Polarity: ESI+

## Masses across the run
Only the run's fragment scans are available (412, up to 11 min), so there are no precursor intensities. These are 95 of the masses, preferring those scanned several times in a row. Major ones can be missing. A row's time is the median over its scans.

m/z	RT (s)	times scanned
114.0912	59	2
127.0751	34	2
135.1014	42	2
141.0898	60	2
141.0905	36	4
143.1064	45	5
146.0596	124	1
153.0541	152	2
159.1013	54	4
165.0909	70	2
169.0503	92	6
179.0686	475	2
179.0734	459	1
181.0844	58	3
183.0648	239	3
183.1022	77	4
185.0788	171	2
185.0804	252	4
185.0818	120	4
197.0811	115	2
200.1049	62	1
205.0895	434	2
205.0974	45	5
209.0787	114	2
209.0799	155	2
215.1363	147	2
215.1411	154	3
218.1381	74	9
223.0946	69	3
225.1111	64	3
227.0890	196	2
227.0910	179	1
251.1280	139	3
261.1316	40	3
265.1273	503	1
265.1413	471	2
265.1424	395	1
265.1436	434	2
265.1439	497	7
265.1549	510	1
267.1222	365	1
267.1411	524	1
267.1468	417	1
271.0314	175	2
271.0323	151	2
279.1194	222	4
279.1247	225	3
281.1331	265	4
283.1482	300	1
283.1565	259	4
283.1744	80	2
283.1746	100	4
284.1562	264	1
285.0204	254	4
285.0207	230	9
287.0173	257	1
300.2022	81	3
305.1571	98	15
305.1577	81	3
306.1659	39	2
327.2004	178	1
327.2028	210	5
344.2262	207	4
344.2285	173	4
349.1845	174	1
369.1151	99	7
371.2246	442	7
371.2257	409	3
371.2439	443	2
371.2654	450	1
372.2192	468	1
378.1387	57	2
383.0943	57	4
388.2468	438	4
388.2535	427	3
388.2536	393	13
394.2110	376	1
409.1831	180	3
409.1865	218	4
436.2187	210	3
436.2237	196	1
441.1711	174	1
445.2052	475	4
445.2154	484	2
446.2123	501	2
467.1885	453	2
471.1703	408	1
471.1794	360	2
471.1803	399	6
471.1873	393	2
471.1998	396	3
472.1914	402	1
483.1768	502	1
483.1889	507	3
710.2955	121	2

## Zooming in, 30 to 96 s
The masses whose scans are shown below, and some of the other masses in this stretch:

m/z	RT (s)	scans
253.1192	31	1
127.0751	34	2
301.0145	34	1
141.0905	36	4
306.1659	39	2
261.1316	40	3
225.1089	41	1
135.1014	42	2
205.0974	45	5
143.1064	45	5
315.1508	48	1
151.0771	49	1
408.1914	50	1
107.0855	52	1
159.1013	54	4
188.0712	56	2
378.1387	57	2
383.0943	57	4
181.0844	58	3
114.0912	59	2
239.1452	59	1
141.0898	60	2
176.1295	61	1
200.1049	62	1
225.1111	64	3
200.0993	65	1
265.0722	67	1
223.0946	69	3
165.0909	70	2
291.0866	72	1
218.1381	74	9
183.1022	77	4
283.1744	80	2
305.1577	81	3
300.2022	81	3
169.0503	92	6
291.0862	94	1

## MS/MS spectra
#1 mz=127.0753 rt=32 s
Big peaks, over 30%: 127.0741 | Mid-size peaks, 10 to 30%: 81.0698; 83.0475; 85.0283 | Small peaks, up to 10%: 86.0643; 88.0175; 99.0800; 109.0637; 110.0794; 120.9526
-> Likely formula C7H10O2 ([M+H]+, ion C7H11O2+). A better scan would help confirm this. Estimated probability 0.82.
Peak assignments: 127.0741 precursor; 109.0637 C7H9O+ loss of H2O; 99.0800 C6H11O+ loss of CO; 85.0283 C4H5O2+ loss of C3H6; 81.0698 C6H9+ loss of CH2O2
Chance of each structure for C7H10O2 [M+H]+: 2,5-dimethyl-2,3-dihydropyran-4-one, CC1=COC(C)CC1=O (0.06); 2-oxohept-3-enal, CCCC=CC(=O)C=O (0.05); 5-methyl-3-oxohex-4-enal, CC(C)=CC(=O)CC=O (0.05); 2-propylbut-2-enedial, CCCC(C=O)=CC=O (0.03); something else (0.81)

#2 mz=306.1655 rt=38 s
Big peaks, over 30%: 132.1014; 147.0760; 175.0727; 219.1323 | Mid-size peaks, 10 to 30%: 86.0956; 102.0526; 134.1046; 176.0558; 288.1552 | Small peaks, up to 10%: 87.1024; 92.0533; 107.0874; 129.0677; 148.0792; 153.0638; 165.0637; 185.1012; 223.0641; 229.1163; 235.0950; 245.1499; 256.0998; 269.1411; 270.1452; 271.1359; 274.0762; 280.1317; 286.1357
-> Neutral losses: H2O to 288.1552. Low-mass fragments fit 147.0760 C5H11N2O3+, 86.0956 C5H12N+. Often a marker: 86.0956 (leucine or isoleucine immonium); isomers are possible.

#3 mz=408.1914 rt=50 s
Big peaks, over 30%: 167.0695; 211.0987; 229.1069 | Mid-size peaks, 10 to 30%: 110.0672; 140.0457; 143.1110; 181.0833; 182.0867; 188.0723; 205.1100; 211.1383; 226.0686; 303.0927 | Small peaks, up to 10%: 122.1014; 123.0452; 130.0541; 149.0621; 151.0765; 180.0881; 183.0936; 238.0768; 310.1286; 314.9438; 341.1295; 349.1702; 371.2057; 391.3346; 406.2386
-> Likely formula C23H25N3O4 ([M+H]+, ion C23H26N3O4+). Estimated probability 0.77.
Peak assignments: 211.0987 C14H13NO+•; 205.1100 C12H15NO2+•; 181.0833 C8H11N3O2+•; 167.0695 C9H11O3+; 140.0457 C5H6N3O2+
Chance of each structure for C23H25N3O4 [M+H]+: COc1cc(CN2CCc3c(nc(-c4ccc(C)cc4)[nH]c3=O)C2)cc(O)c1OC (0.32); COc1cc(O)cc(OC)c1CN1CCc2c(nc(-c3ccc(C)cc3)[nH]c2=O)C1 (0.03); something else (0.65)

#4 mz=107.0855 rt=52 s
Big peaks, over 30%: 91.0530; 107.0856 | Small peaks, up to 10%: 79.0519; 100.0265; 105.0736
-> The ion is C8H11+. A better scan would help confirm this.

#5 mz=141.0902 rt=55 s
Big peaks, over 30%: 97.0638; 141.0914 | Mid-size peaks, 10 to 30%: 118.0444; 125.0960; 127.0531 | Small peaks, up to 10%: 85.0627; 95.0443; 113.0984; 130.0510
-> The ion is C8H13O2+. A better scan would help confirm this. Estimated probability 0.94.
Peak assignments: 141.0914 precursor; 97.0638 C6H9O+ loss of C2H4O

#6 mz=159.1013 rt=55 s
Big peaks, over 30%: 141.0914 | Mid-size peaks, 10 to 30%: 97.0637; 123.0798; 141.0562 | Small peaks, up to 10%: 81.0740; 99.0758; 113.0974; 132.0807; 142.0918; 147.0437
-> Likely formula C8H14O3 ([M+H]+, ion C8H15O3+). A better scan would help confirm this. Estimated probability 0.91.
Peak assignments: 141.0914 C8H13O2+ loss of H2O; 123.0798 C8H11O+ loss of 2 H2O; 97.0637 C6H9O+ loss of C2H6O2

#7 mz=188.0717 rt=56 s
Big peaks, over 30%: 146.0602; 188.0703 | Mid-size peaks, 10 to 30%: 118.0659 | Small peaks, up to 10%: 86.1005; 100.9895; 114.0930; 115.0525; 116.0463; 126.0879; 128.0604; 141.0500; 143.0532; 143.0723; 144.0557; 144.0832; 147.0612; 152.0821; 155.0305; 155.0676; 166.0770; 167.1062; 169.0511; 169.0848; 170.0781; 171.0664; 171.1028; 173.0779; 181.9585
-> Neutral losses: C2H2O to 146.0602.

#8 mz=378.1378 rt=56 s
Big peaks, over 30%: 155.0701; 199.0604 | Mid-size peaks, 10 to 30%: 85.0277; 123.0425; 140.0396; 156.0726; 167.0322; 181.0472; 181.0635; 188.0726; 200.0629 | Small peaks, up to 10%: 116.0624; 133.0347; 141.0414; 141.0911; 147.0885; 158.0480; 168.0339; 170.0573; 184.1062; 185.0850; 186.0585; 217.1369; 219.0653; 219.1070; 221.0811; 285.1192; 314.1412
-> Likely formula C15H20O10 ([M+NH4]+, ion C15H24NO10+). A better scan would help confirm this. Estimated probability 0.78.
Peak assignments: 221.0811 C12H13O4+; 219.0653 C12H11O4+; 199.0604 C9H11O5+; 181.0635 C13H9O+; 155.0701 C8H11O3+; 141.0911 C8H13O2+; 85.0277 C4H5O2+
Chance of each structure for C15H20O10 [M+NH4]+: Glucosyringic acid, COc1cc(C(=O)O)cc(OC)c1OC1OC(CO)C(O)C(O)C1O (0.08); COc1cc(C(=O)OC2OC(CO)C(O)C(O)C2O)cc(O)c1OC (0.05); Benzoic acid + 1O, 2MeO, O-Hex, COc1cc(C(=O)OC2OC(CO)C(O)C(O)C2O)cc(OC)c1O (0.04); COc1cc(C(=O)OCC2OC(O)C(O)C(O)C2O)cc(OC)c1O (0.03); something else (0.80)

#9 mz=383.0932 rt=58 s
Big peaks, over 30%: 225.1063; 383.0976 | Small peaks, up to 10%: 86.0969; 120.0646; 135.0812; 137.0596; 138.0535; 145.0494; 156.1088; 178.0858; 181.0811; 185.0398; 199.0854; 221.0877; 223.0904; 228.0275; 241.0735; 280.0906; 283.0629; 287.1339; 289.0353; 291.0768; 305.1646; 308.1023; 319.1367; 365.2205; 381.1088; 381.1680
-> Elutes with scan 8, and the two masses fit one molecule, C15H20O10, as [M+NH4]+ there and [M+Na]+ here. Going by this scan only: Low-mass fragments fit 145.0494 C6H9O4+, 120.0646 C4H10NO3+, 86.0969 C5H12N+.

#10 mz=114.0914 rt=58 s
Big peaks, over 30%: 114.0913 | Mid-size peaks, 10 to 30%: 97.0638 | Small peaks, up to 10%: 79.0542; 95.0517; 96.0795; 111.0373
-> The ion is C6H12NO+. A better scan would help confirm this. Estimated probability 0.98.
Peak assignments: 114.0913 precursor; 97.0638 C6H9O+ loss of NH3; 79.0542 C6H7+ loss of H2O + NH3

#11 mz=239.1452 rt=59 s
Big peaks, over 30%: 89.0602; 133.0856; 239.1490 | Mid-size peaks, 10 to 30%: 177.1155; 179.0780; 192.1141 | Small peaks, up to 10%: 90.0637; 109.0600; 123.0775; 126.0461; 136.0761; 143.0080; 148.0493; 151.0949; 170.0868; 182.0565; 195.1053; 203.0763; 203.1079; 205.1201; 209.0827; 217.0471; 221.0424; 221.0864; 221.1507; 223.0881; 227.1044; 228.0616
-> Not annotated.

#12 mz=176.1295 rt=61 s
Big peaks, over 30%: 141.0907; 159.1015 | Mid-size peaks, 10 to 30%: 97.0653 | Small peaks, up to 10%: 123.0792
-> Low-mass fragments fit 159.1015 C8H15O3+.

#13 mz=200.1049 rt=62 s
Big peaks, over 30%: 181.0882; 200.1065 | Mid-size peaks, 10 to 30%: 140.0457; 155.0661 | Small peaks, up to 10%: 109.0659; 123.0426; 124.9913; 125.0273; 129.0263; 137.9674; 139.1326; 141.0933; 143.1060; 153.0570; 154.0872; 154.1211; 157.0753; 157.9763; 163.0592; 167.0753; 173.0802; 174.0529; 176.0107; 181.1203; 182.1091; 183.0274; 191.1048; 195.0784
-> Low-mass fragments fit 157.0753 C10H9N2+.

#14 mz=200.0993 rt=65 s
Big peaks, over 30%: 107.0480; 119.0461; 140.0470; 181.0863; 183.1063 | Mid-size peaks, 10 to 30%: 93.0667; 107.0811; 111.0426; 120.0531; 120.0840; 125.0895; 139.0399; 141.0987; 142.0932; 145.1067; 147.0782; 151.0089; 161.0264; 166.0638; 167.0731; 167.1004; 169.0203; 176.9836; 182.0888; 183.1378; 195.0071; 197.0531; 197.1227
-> Low-mass fragments fit 107.0811 C3H11N2O2+.

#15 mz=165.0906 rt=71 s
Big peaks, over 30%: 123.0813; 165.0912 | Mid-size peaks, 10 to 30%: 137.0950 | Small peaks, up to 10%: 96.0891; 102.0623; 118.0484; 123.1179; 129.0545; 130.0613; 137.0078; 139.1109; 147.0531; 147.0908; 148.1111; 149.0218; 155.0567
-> The ion is C10H13O2+. A better scan would help confirm this.

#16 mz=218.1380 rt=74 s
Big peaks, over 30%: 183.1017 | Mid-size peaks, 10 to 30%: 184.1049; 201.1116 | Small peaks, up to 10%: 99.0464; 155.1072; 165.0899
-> Likely formula C10H16O4 ([M+NH4]+, ion C10H20NO4+). A better scan would help confirm this. Estimated probability 0.91.
Peak assignments: 201.1116 C10H17O4+ loss of NH3; 183.1017 C10H15O3+ loss of H2O + NH3; 165.0899 C10H13O2+ loss of 2 H2O + NH3; 155.1072 C9H15O2+ loss of CH5NO2
Chance of each structure for C10H16O4 [M+NH4]+: 6,9-dioxo-decanoic acid, CC(=O)CCC(=O)CCCCC(=O)O (0.06); 2-[1-(carboxymethyl)cyclohexyl]acetic acid, O=C(O)CC1(CC(=O)O)CCCCC1 (0.04); CC12CCC3(C)C(C)(OOC3(C)O1)O2 (0.03); something else (0.87)

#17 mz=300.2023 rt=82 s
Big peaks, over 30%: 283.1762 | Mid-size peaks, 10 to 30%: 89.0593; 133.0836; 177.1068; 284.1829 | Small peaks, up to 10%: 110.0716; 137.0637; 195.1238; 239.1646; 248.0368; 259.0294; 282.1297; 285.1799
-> Ion formula probably C12H30NO7+. A better scan would help confirm this.

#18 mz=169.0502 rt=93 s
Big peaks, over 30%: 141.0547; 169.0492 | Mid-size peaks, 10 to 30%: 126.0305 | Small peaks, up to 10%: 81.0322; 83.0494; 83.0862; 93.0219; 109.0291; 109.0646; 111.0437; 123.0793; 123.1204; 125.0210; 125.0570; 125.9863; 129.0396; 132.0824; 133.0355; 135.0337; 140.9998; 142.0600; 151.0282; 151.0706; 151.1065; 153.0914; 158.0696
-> Likely formula C8H8O4 ([M+H]+, ion C8H9O4+). Estimated probability 0.86.
Peak assignments: 169.0492 precursor; 141.0547 C7H9O3+ loss of CO; 126.0305 C6H6O3+•; 111.0437 C6H7O2+ loss of C2H2O2; 109.0291 C6H5O2+ loss of C2H4O2; 83.0494 C5H7O+ loss of C3H2O3
Chance of each structure for C8H8O4 [M+H]+: 2,6-Dimethoxyquinone, COC1=CC(=O)C=C(OC)C1=O (0.09); (2-hydroxy-4-methoxyphenyl) formate, COc1ccc(OC=O)c(O)c1 (0.05); 3,5-dihydroxy-4-methoxybenzaldehyde, COc1c(O)cc(C=O)cc1O (0.04); something else (0.82)

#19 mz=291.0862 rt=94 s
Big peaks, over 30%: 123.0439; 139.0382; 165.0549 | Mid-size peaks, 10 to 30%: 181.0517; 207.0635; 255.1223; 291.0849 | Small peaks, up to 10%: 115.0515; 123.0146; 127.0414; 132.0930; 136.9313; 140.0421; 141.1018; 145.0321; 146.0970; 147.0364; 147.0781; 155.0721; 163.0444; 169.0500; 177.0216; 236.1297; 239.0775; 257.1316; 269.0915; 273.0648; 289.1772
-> Tentatively epicatechin, Oc1cc(O)c2c(c1)OC(c1ccc(O)c(O)c1)C(O)C2 or a related isomer (C15H14O6, [M+H]+). Estimated probability 0.56. Likely class: Flavonoids.
Peak assignments: 291.0849 precursor; 169.0500 C8H9O4+; 165.0549 C9H9O3+; 139.0382 C7H7O3+; 123.0439 C7H7O2+
Chance of each structure for C15H14O6 [M+H]+: epicatechin, Oc1cc(O)c2c(c1)OC(c1ccc(O)c(O)c1)C(O)C2 (0.31); something else (0.69)

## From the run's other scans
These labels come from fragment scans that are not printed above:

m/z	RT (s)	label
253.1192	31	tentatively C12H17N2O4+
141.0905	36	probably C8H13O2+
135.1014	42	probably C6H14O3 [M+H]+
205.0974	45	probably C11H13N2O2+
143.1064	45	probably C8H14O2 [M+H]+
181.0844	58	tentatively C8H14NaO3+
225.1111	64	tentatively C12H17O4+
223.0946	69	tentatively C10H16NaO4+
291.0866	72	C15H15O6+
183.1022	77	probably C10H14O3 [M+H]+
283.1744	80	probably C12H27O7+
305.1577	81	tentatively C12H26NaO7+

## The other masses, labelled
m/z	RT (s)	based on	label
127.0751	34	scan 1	probably C7H10O2 [M+H]+
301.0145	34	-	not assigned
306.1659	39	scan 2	not assigned
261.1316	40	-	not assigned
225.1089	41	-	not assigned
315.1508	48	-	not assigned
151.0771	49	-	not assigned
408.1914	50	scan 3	probably C23H25N3O4 [M+H]+
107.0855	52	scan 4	probably C8H11+
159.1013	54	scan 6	probably C8H14O3 [M+H]+
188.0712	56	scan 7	not assigned
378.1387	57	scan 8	probably C15H20O10 [M+NH4]+
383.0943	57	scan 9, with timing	probably [M+Na]+ of the molecule that gives 378.1387 (C15H20O10)
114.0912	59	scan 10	probably C6H12NO+
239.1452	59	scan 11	not assigned
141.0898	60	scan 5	probably C8H13O2+
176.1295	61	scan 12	not assigned
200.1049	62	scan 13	not assigned
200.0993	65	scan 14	not assigned
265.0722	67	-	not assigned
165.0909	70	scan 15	probably C10H13O2+
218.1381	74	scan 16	probably C10H16O4 [M+NH4]+
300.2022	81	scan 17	tentatively C12H30NO7+
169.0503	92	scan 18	probably C8H8O4 [M+H]+
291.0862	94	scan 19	tentatively epicatechin or an isomer, C15H14O6 [M+H]+

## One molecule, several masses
- At 57 s, 2 masses probably come from one molecule, C15H20O10: 378.1387 [M+NH4]+ and 383.0943 [M+Na]+.